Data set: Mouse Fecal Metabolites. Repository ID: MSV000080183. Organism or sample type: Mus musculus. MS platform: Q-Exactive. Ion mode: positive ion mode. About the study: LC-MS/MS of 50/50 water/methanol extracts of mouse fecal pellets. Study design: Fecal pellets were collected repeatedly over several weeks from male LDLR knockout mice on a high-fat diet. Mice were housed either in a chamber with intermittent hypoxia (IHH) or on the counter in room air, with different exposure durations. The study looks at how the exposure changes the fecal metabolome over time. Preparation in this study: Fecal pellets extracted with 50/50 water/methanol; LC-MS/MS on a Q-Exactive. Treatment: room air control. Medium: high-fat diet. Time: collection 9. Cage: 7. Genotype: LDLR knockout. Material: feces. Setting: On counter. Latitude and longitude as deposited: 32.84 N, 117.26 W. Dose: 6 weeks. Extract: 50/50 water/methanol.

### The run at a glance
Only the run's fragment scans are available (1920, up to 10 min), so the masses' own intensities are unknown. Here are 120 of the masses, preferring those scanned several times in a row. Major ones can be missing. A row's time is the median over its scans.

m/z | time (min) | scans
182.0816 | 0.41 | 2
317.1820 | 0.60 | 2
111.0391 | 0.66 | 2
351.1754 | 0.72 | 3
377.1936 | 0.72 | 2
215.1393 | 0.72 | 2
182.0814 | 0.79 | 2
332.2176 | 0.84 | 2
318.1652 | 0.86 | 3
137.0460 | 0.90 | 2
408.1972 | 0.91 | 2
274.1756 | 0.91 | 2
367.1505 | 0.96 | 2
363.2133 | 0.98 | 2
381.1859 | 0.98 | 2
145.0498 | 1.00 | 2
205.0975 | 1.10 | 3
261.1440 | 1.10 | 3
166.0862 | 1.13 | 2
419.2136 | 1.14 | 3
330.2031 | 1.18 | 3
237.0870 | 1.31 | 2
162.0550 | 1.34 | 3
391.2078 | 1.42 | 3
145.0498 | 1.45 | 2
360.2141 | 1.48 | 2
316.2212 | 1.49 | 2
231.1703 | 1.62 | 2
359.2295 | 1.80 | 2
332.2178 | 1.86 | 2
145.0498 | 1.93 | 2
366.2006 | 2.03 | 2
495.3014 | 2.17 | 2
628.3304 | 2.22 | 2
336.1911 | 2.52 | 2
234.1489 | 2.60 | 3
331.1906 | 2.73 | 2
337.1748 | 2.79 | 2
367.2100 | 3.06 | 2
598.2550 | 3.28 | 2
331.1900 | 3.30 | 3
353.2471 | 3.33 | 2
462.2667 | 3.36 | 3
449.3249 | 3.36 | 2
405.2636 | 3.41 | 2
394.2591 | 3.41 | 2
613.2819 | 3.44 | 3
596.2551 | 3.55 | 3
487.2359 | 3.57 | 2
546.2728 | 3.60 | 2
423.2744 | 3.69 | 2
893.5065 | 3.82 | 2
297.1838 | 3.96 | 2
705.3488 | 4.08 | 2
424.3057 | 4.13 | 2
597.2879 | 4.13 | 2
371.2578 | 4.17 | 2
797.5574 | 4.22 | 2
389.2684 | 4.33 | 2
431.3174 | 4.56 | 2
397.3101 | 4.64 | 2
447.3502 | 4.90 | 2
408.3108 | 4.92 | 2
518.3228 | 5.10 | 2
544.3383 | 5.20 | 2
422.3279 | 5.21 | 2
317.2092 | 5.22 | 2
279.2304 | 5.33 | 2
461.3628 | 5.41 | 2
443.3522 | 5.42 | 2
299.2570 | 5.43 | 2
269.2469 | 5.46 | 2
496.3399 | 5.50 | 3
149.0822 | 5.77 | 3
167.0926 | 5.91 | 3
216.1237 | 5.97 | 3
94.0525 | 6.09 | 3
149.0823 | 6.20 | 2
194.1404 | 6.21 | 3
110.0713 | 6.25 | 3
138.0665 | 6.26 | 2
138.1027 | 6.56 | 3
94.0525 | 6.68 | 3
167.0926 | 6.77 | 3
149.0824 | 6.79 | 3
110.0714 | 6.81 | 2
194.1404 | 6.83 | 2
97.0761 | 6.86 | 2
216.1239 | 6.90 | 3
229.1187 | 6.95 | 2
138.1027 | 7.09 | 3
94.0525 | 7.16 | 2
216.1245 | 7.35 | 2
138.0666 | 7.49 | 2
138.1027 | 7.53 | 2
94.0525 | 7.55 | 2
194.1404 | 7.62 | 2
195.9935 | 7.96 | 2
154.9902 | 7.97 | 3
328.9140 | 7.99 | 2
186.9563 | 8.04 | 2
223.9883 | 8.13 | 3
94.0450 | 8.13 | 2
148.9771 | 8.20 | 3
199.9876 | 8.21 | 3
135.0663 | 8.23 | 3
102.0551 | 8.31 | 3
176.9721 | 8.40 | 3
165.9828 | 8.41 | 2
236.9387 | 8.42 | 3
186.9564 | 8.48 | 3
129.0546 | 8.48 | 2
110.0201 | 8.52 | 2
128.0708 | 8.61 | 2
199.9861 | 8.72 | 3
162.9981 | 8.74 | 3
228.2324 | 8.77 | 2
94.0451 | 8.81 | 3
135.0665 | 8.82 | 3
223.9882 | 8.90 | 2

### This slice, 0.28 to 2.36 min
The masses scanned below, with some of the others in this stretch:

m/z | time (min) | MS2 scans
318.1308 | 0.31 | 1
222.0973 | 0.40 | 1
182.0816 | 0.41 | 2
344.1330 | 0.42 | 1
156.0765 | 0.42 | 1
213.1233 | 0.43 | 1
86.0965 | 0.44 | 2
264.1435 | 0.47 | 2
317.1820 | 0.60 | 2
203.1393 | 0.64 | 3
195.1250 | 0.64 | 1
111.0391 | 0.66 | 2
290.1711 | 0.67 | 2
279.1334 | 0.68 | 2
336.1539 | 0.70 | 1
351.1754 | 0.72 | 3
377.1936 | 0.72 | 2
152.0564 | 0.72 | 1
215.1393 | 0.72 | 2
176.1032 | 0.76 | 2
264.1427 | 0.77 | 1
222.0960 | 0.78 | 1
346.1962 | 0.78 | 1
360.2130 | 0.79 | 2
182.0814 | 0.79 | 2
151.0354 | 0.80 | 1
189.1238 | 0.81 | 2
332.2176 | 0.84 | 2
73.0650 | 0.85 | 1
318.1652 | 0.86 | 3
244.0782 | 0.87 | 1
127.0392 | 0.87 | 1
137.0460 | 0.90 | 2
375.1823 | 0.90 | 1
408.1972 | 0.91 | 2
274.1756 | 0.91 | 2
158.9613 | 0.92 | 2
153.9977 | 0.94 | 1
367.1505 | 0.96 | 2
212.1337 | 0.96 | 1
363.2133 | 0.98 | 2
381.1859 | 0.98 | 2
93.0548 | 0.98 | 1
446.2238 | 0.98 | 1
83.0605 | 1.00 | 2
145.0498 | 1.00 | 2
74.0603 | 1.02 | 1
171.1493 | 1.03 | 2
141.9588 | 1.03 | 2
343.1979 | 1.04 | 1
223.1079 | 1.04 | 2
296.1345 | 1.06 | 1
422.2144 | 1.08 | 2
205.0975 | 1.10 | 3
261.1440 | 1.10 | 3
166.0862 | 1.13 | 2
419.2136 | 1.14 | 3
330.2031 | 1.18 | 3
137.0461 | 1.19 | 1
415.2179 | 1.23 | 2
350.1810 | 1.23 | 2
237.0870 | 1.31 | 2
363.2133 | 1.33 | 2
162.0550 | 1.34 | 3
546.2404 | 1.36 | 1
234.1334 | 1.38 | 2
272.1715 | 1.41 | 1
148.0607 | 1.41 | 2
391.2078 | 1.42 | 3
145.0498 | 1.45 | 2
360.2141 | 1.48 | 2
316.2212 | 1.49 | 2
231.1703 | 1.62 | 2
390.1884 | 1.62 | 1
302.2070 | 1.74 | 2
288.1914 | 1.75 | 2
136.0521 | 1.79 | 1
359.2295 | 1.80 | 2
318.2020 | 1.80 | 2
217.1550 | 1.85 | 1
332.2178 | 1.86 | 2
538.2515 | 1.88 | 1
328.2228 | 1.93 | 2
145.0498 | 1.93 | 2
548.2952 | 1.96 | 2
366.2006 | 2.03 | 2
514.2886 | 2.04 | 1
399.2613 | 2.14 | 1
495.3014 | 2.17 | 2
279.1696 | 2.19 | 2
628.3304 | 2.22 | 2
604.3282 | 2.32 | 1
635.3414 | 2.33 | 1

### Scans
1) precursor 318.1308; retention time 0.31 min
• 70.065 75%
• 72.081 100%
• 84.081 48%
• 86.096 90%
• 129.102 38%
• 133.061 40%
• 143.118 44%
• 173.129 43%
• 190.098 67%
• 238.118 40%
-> Best ion formula, uncertain: C12H20N3O7+. This spectrum alone may not be enough to confirm it.
Assigned peaks: 70.065 C4H8N+; 72.081 C4H10N+; 84.081 C5H10N+; 86.096 C5H12N+; 129.102 C6H13N2O+ loss of C6H7NO6; 133.061 C4H9N2O3+ loss of C8H11NO4; 143.118 C7H15N2O+ loss of C5H5NO6; 173.129 C8H17N2O2+ loss of C4H3NO5; 190.098 C10H12N3O+; 238.118 C11H16N3O3+ loss of CH4O4

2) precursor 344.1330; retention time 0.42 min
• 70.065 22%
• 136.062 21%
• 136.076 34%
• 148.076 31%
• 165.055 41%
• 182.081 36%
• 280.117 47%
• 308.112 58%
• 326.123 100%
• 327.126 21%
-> C15H22NO8+; most likely C15H21NO8 as [M+H]+. No structure assigned.
Structure candidates for C15H21NO8 [M+H]+, most likely first: N-(1-deoxy-fructopyranos-1-yl)-tyrosine betaine, O=C(O)C(Cc1ccc(O)cc1)NCC1(O)OCC(O)C(O)C1O, p=18%; N-Fructosyl tyrosine, O=C(O)C(Cc1ccc(O)cc1)NCC1(O)OC(CO)C(O)C1O, p=17%; O=C(O)C(Cc1ccc(O)cc1)NCC(=O)C(O)C(O)C(O)CO, p=3%; other, p=62%
Assigned peaks: 70.065 C4H8N+; 136.076 C8H10NO+; 148.076 C9H10NO+ loss of C6H12O7; 165.055 C9H9O3+ loss of C6H13NO5; 182.081 C9H12NO3+ loss of C6H10O5; 280.117 C14H18NO5+ loss of CH2O2 + H2O; 308.112 C15H18NO6+ loss of 2 H2O; 326.123 C15H20NO7+ loss of H2O

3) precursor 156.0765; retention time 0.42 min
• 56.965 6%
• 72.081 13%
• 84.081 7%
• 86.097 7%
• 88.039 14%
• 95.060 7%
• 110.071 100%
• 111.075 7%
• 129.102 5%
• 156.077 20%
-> [M+H]+ of C6H9N3O2; best candidate, uncertain: histidine, NC(Cc1c[nH]cn1)C(=O)O.
Structure candidates for C6H9N3O2 [M+H]+, most likely first: histidine, NC(Cc1c[nH]cn1)C(=O)O, p=55%; 2-amino-3-(4H-pyrazol-3-yl)propanoic acid, NC(CC1=NN=CC1)C(=O)O, p=3%; other, p=42%
Assigned peaks: 72.081 C4H10N+ loss of C2N2O2; 84.081 C5H10N+ loss of CN2O2; 88.039 C3H6NO2+ loss of C3H4N2; 95.060 C5H7N2+ loss of CH3NO2; 110.071 C5H8N3+ loss of CH2O2; 156.077 C6H10N3O2+ (precursor)

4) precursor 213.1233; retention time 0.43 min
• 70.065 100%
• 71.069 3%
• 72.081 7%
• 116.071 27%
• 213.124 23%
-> [M+H]+ of C10H16N2O3; a weak lead is Pro-Pro, O=C(O)C1CCCN1C(=O)C1CCCN1 or something close to it.
Assigned peaks: 70.065 C4H8N+ loss of C6H9NO3; 72.081 C4H10N+ loss of C6H7NO3; 116.071 C5H10NO2+ loss of C5H7NO; 213.124 C10H17N2O3+ (precursor)

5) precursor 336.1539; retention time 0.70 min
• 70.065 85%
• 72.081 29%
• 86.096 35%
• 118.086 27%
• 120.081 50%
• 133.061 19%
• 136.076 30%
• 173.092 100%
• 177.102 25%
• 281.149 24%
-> [M+H]+ of C16H21N3O5; a weak lead is Tyr-Pro-Gly, NC(Cc1ccc(O)cc1)C(=O)N1CCCC1C(=O)NCC(=O)O or something close to it. Class: Carboxylic acids and derivatives.
Assigned peaks: 70.065 C4H8N+; 72.081 C4H10N+; 86.096 C5H12N+; 118.086 C5H12NO2+; 120.081 C8H10N+; 133.061 C4H9N2O3+; 136.076 C8H10NO+; 173.092 C7H13N2O3+ loss of C9H9NO2; 177.102 C10H13N2O+ loss of C6H9NO4; 281.149 C14H21N2O4+ loss of C2HNO

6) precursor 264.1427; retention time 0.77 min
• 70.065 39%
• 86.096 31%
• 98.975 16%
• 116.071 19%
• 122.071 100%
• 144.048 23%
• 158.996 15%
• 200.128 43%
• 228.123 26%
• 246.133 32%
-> Best ion formula, uncertain: C11H22NO6+.
Assigned peaks: 70.065 C4H8N+ loss of C7H14O6; 86.096 C5H12N+ loss of C6H10O6; 116.071 C5H10NO2+ loss of C6H12O4; 200.128 C10H18NO3+ loss of CH2O2 + H2O; 228.123 C11H18NO4+ loss of 2 H2O; 246.133 C11H20NO5+ loss of H2O

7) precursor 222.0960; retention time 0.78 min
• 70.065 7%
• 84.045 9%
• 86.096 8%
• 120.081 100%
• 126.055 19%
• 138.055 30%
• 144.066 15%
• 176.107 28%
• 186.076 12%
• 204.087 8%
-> Composition C8H16NO6+; not identified further.

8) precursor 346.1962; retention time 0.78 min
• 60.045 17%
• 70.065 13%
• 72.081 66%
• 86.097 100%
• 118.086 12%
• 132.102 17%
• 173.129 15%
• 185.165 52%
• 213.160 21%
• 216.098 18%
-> C15H28N3O6+; most likely C15H27N3O6 as [M+H]+. No structure assigned.
Structure candidates for C15H27N3O6 [M+H]+, most likely first: Val-Leu-Asp, CC(C)CC(NC(=O)C(N)C(C)C)C(=O)NC(CC(=O)O)C(=O)O, p=11%; Val-Ile-Asp, CCC(C)C(NC(=O)C(N)C(C)C)C(=O)NC(CC(=O)O)C(=O)O, p=5%; Leu-Val-Asp, CC(C)CC(N)C(=O)NC(C(=O)NC(CC(=O)O)C(=O)O)C(C)C, p=3%; other, p=81%
Assigned peaks: 60.045 C2H6NO+; 70.065 C4H8N+; 72.081 C4H10N+; 86.097 C5H12N+; 118.086 C5H12NO2+; 132.102 C6H14NO2+; 173.129 C8H17N2O2+ loss of C7H11NO4; 185.165 C10H21N2O+ loss of C5H7NO5; 213.160 C11H21N2O2+ loss of C4H7NO4; 216.098 C8H14N3O4+ loss of C7H14O2

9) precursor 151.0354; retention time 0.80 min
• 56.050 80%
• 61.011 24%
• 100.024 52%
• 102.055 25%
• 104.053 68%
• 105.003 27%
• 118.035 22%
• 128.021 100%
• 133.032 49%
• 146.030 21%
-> Reads as magnesium adduct ion (MgC5H7N2O2+). A better scan would help confirm this.

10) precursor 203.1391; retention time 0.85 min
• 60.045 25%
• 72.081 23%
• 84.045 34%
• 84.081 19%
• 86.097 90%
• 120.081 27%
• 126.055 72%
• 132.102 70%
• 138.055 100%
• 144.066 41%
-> C9H19N2O3+; most likely C9H18N2O3 as [M+H]+. No structure assigned.
Structure candidates for C9H18N2O3 [M+H]+, most likely first: Ala-Ile, CCC(C)C(NC(=O)C(C)N)C(=O)O, p=7%; Ala-Leu, CC(C)CC(NC(=O)C(C)N)C(=O)O, p=6%; other, p=87%
Assigned peaks: 60.045 C2H6NO+ loss of C7H13NO2; 72.081 C4H10N+ loss of C5H9NO3; 84.045 C4H6NO+ loss of C5H13NO2; 84.081 C5H10N+ loss of C4H9NO3; 86.097 C5H12N+ loss of C4H7NO3; 120.081 C8H10N+; 126.055 C6H8NO2+; 132.102 C6H14NO2+ loss of C3H5NO; 144.066 C6H10NO3+ loss of C3H9N

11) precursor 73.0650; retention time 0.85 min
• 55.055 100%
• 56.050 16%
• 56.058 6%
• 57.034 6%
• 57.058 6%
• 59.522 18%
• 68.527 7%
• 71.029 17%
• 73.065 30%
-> C4H9O+; most likely C4H8O as [M+H]+. No structure assigned. Class: Organooxygen compounds.
Structure candidates for C4H8O [M+H]+, most likely first: 2-methylpropanal, CC(C)C=O, p=39%; Butanone, CCC(C)=O, p=11%; other, p=50%
Assigned peaks: 55.055 C4H7+ loss of H2O; 57.034 C3H5O+ loss of CH4; 73.065 C4H9O+ (precursor)

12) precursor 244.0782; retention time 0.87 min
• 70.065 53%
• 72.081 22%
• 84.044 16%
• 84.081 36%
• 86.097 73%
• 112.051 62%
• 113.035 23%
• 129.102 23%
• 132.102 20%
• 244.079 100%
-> Best ion formula, uncertain: C8H15NNaO6+.
Structure candidates for C8H15NO6 [M+Na]+, most likely first: N-acetylglucosamine, CC(=O)NC1C(O)OC(CO)C(O)C1O, p=18%; N-Acetyl-D-Mannosamine, CC(=O)NC(C=O)C(O)C(O)C(O)CO, p=5%; other, p=77%
Assigned peaks: 70.065 C4H8N+ loss of C4H7NaO6; 72.081 C4H10N+ loss of C4H5NaO6; 84.044 C4H6NO+ loss of C4H9NaO5; 84.081 C5H10N+ loss of C3H5NaO6; 86.097 C5H12N+ loss of C3H3NaO6; 132.102 C6H14NO2+ loss of C2HNaO4; 244.079 C8H15NNaO6+ (precursor)

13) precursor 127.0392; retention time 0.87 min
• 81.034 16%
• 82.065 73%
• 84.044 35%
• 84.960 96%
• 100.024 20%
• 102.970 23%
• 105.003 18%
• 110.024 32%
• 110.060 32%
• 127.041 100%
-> Precursor loses CH2O2 to 81.034. Formula: undetermined. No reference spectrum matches.

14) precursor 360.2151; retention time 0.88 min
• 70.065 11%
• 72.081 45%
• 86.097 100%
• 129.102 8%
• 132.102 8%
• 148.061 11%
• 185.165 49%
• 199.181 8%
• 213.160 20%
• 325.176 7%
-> [M+H]+ of C16H29N3O6; a weak lead is Leu-Val-Glu, CC(C)CC(N)C(=O)NC(C(=O)NC(CCC(=O)O)C(=O)O)C(C)C or something close to it. Class: Polypeptides.
Structure candidates for C16H29N3O6 [M+H]+, most likely first: Leu-Val-Glu, CC(C)CC(N)C(=O)NC(C(=O)NC(CCC(=O)O)C(=O)O)C(C)C, p=8%; Val-Leu-Glu, CC(C)CC(NC(=O)C(N)C(C)C)C(=O)NC(CCC(=O)O)C(=O)O, p=6%; other, p=86%
Assigned peaks: 70.065 C4H8N+; 72.081 C4H10N+; 86.097 C5H12N+; 129.102 C6H13N2O+; 132.102 C6H14NO2+; 148.061 C5H10NO4+; 185.165 C10H21N2O+ loss of C6H9NO5; 199.181 C11H23N2O+ loss of C5H7NO5; 213.160 C11H21N2O2+ loss of C5H9NO4; 325.176 C16H25N2O5+ loss of H2O + NH3

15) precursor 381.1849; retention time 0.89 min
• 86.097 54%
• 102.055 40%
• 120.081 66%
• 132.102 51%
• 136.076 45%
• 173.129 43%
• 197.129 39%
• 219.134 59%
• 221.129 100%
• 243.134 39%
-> C15H29N2O9+; most likely C15H28N2O9 as [M+H]+. No structure assigned.
Assigned peaks: 86.097 C5H12N+; 102.055 C4H8NO2+; 120.081 C8H10N+; 132.102 C6H14NO2+; 136.076 C8H10NO+; 173.129 C8H17N2O2+; 197.129 C10H17N2O2+ loss of C5H12O7; 219.134 C9H19N2O4+ loss of C6H10O5; 221.129 C12H17N2O2+; 243.134 C11H19N2O4+ loss of C4H10O5

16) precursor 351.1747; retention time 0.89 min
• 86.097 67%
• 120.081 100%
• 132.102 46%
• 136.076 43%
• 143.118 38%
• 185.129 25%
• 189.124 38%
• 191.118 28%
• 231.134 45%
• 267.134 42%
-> C14H27N2O8+; most likely C14H26N2O8 as [M+H]+. No structure assigned. A better scan would help confirm this.
Assigned peaks: 86.097 C5H12N+; 120.081 C8H10N+; 132.102 C6H14NO2+; 136.076 C8H10NO+; 143.118 C7H15N2O+; 185.129 C9H17N2O2+ loss of C5H10O6; 189.124 C8H17N2O3+ loss of C6H10O5; 191.118 C11H15N2O+; 231.134 C10H19N2O4+ loss of C4H8O4; 267.134 C13H19N2O4+

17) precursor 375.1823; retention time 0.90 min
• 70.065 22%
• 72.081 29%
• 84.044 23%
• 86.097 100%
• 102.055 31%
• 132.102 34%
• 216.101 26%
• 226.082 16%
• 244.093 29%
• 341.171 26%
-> Low-mass fragments fit 132.102 C6H14NO2+, 102.055 C4H8NO2+, 86.097 C5H12N+, 84.044 C4H6NO+, 72.081 C4H10N+, 70.065 C4H8N+. Often a marker: 86.097 (leucine or isoleucine immonium), 84.044 (glutamate or glutamine fragment), 70.065 (proline immonium); isomers are possible. Formula: undetermined. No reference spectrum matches.

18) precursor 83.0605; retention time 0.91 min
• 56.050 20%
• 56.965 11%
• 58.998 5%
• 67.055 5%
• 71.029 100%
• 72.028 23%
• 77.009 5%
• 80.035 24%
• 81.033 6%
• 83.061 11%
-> Best ion formula, uncertain: C4H7N2+. This spectrum alone may not be enough to confirm it. Much of the strong signal is not assigned to this ion.

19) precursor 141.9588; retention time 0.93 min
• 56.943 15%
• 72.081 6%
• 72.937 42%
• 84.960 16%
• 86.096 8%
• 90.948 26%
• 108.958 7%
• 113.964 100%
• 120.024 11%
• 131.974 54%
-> Reads as inorganic or metal-containing ion.

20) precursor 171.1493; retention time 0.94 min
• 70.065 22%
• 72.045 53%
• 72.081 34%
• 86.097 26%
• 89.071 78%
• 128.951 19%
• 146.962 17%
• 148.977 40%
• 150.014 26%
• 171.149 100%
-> C9H19N2O+; most likely C9H18N2O as [M+H]+. No structure assigned.
Assigned peaks: 70.065 C4H8N+ loss of C5H11NO; 72.045 C3H6NO+ loss of C6H13N; 72.081 C4H10N+ loss of C5H9NO; 86.097 C5H12N+ loss of C4H7NO; 89.071 C3H9N2O+ loss of C6H10; 171.149 C9H19N2O+ (precursor)

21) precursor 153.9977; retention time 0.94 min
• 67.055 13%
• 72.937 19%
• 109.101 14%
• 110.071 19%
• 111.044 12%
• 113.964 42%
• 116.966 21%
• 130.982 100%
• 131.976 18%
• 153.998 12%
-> Reads as inorganic or metal-containing ion.

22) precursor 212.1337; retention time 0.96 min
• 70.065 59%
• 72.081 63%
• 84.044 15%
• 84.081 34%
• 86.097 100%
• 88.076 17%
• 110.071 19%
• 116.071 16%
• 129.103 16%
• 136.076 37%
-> Formula: undetermined. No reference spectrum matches.

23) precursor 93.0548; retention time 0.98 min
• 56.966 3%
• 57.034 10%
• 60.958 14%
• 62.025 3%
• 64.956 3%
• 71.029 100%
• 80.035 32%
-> Composition C3H9O3+; not identified further. Much of the strong signal is not assigned to this ion.

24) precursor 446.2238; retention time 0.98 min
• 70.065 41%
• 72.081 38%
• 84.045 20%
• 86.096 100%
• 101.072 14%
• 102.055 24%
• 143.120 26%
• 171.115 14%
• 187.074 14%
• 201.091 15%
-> Best ion formula, uncertain: C18H32N5O8+. This ion alone may not settle the call.
Assigned peaks: 70.065 C4H8N+; 72.081 C4H10N+; 84.045 C4H6NO+; 86.096 C5H12N+; 102.055 C4H8NO2+; 187.074 C12H11O2+; 201.091 C13H13O2+

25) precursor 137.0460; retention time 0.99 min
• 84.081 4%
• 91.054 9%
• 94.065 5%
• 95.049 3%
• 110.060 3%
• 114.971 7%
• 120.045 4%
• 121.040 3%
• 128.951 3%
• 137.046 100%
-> Best ion formula, uncertain: C5H5N4O+. A better scan would help confirm this.

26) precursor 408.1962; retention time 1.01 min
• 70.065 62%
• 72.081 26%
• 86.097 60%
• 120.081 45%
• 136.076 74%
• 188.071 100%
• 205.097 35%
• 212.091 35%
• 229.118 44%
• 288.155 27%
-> Best ion formula, uncertain: C16H30N3O9+.
Assigned peaks: 70.065 C4H8N+; 72.081 C4H10N+; 86.097 C5H12N+; 120.081 C8H10N+; 136.076 C8H10NO+; 188.071 C11H10NO2+; 205.097 C11H13N2O2+; 212.091 C10H14NO4+ loss of C6H16N2O5; 229.118 C10H17N2O4+ loss of C6H13NO5; 288.155 C12H22N3O5+ loss of C4H8O4

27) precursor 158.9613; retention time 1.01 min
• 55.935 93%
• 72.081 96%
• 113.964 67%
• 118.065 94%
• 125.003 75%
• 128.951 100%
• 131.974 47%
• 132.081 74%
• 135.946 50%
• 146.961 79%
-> Reads as salt cluster ion.

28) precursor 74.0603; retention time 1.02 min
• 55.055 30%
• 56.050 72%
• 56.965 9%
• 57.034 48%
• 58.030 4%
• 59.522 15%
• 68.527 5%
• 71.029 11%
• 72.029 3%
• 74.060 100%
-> C3H8NO+; most likely C3H7NO as [M+H]+. No structure assigned.
Structure candidates for C3H7NO [M+H]+, most likely first: Aminoacetone, CC(=O)CN, p=26%; Propanamide, CCC(N)=O, p=4%; 3-Aminopropanal, NCCC=O, p=3%; other, p=67%
Assigned peaks: 56.050 C3H6N+ loss of H2O; 57.034 C3H5O+ loss of NH3; 58.030 C2H4NO+ loss of CH4; 74.060 C3H8NO+ (precursor)

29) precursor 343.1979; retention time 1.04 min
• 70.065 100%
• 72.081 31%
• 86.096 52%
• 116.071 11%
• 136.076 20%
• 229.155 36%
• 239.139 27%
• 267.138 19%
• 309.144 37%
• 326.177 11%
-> [M+H]+ of C15H26N4O5; a weak lead is Asn-Pro-Ile, CCC(C)C(NC(=O)C1CCCN1C(=O)C(N)CC(N)=O)C(=O)O or something close to it.
Structure candidates for C15H26N4O5 [M+H]+, most likely first: Asn-Pro-Ile, CCC(C)C(NC(=O)C1CCCN1C(=O)C(N)CC(N)=O)C(=O)O, p=14%; Asn-Pro-Leu, CC(C)CC(NC(=O)C1CCCN1C(=O)C(N)CC(N)=O)C(=O)O, p=8%; other, p=78%
Assigned peaks: 70.065 C4H8N+; 72.081 C4H10N+; 86.096 C5H12N+; 116.071 C5H10NO2+; 136.076 C8H10NO+; 229.155 C11H21N2O3+ loss of C4H6N2O2; 239.139 C12H19N2O3+ loss of C3H8N2O2

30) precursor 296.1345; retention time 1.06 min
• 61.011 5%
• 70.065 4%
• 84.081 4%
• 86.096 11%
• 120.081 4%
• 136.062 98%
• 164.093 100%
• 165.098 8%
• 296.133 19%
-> [M+H]+ of C12H17N5O4; a weak lead is N6,N6-Dimethyladenosine, CN(C)c1ncnc2c1ncn2C1OC(CO)C(O)C1O or something close to it.
Assigned peaks: 70.065 C4H8N+; 86.096 C5H12N+; 136.062 C5H6N5+ loss of C7H12O4; 164.093 C7H10N5+ loss of C5H8O4; 296.133 C12H18N5O4+ (precursor)

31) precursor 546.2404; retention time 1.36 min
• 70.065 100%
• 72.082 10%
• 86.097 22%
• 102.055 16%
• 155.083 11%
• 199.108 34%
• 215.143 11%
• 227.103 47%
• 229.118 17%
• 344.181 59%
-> Low-mass fragments fit 102.055 C4H8NO2+, 86.097 C5H12N+, 72.082 C4H10N+, 70.065 C4H8N+. Often a marker: 86.097 (leucine or isoleucine immonium), 70.065 (proline immonium); isomers are possible. Formula: undetermined. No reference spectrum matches.

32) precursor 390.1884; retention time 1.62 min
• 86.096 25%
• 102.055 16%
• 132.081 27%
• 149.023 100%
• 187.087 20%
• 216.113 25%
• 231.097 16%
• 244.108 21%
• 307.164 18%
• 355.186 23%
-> Low-mass fragments fit 132.081 C9H10N+, 102.055 C4H8NO2+, 86.096 C5H12N+. Often a marker: 86.096 (leucine or isoleucine immonium); isomers are possible. Formula: undetermined. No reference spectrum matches.

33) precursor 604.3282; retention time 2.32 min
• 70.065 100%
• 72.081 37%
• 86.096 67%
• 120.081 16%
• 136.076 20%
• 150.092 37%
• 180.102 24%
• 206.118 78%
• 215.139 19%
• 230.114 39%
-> Low-mass fragments fit 120.081 C8H10N+, 86.096 C5H12N+, 72.081 C4H10N+, 70.065 C4H8N+. Often a marker: 120.081 (phenylalanine immonium), 86.096 (leucine or isoleucine immonium), 70.065 (proline immonium); isomers are possible. Formula: undetermined. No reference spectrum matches.

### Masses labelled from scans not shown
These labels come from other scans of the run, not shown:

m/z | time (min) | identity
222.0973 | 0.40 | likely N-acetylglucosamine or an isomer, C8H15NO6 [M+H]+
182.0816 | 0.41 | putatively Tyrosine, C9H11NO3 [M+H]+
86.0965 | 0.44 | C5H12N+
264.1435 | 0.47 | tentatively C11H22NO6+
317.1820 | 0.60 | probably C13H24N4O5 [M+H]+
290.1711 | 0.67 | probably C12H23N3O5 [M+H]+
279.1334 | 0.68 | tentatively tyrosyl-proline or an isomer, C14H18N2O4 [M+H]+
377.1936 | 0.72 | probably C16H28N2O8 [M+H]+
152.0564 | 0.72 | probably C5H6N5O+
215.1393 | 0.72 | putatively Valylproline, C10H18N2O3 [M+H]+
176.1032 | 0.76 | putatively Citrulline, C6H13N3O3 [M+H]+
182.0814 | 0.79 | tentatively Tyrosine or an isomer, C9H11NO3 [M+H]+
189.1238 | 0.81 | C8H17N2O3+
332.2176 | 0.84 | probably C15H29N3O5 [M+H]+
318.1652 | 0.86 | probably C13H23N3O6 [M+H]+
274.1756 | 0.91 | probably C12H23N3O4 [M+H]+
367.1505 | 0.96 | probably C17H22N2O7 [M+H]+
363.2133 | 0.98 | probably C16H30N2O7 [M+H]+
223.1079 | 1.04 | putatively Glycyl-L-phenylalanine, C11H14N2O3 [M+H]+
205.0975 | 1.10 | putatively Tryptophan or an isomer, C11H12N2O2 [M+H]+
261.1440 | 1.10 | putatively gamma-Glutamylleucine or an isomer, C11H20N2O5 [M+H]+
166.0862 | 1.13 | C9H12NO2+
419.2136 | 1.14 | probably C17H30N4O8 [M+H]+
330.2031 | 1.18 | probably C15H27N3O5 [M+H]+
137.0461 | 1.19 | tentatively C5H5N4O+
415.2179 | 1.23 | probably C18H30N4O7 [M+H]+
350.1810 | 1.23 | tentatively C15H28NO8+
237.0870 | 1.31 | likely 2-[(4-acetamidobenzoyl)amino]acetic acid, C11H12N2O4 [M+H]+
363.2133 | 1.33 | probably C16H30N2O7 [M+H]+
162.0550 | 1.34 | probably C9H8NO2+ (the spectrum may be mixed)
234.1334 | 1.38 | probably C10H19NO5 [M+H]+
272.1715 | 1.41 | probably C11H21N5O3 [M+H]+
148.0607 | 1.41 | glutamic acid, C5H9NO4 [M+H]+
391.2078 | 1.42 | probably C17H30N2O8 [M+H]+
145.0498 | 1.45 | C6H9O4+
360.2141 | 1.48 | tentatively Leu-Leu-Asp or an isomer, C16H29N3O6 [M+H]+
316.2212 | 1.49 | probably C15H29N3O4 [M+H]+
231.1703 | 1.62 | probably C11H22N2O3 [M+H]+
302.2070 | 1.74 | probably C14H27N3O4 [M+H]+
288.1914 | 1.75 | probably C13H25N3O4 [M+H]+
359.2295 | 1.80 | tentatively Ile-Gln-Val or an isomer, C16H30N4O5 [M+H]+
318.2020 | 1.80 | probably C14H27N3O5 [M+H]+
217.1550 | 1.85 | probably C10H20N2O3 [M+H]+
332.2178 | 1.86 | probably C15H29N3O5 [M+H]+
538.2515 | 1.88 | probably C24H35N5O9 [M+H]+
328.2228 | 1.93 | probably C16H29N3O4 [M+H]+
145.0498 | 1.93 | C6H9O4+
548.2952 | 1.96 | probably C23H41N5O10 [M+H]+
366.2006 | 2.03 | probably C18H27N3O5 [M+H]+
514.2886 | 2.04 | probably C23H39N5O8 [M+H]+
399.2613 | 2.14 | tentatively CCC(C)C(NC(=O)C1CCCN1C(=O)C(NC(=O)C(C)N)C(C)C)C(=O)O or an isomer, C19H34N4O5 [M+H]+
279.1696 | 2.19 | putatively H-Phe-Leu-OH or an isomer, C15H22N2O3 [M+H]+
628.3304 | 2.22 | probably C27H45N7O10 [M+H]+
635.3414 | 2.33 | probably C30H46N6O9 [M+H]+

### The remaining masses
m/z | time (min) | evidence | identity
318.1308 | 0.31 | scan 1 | tentatively C12H20N3O7+
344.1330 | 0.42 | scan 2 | probably C15H21NO8 [M+H]+
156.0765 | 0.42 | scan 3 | tentatively histidine, C6H9N3O2 [M+H]+
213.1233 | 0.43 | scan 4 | tentatively Pro-Pro or an isomer, C10H16N2O3 [M+H]+
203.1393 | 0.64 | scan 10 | probably C9H18N2O3 [M+H]+
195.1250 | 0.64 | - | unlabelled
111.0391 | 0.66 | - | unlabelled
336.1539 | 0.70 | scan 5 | tentatively Tyr-Pro-Gly or an isomer, C16H21N3O5 [M+H]+
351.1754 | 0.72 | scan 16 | probably C14H26N2O8 [M+H]+
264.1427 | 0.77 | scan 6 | tentatively C11H22NO6+
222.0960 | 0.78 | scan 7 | probably C8H16NO6+
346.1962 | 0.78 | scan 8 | probably C15H27N3O6 [M+H]+
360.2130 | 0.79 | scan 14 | tentatively Leu-Val-Glu or an isomer, C16H29N3O6 [M+H]+
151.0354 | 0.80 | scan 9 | probably a magnesium adduct ion
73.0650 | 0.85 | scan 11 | probably C4H8O [M+H]+
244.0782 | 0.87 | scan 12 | tentatively C8H15NNaO6+
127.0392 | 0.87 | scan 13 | unlabelled
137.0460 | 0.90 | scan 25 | tentatively C5H5N4O+
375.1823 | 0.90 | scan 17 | unlabelled
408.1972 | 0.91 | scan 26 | tentatively C16H30N3O9+
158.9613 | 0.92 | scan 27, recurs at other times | probably a salt cluster ion (perhaps background, or a peak's tail)
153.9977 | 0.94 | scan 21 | probably an inorganic or metal-containing ion
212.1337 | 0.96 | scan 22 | unlabelled
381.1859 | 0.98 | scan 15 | probably C15H28N2O9 [M+H]+
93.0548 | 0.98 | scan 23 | probably C3H9O3+ (the spectrum may be mixed)
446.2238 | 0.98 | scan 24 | tentatively C18H32N5O8+
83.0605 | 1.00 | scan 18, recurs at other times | tentatively C4H7N2+ (the spectrum may be mixed) (perhaps background, or a peak's tail)
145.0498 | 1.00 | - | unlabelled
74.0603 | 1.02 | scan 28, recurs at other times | probably C3H7NO [M+H]+ (perhaps background, or a peak's tail)
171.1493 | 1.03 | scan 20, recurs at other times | probably C9H18N2O [M+H]+ (perhaps background, or a peak's tail)
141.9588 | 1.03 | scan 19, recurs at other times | probably an inorganic or metal-containing ion (perhaps background, or a peak's tail)
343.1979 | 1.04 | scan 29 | tentatively Asn-Pro-Ile or an isomer, C15H26N4O5 [M+H]+
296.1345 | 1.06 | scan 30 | tentatively N6,N6-Dimethyladenosine or an isomer, C12H17N5O4 [M+H]+
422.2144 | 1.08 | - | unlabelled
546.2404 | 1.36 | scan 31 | unlabelled
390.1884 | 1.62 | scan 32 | unlabelled
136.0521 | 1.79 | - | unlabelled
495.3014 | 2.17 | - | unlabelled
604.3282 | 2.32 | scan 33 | unlabelled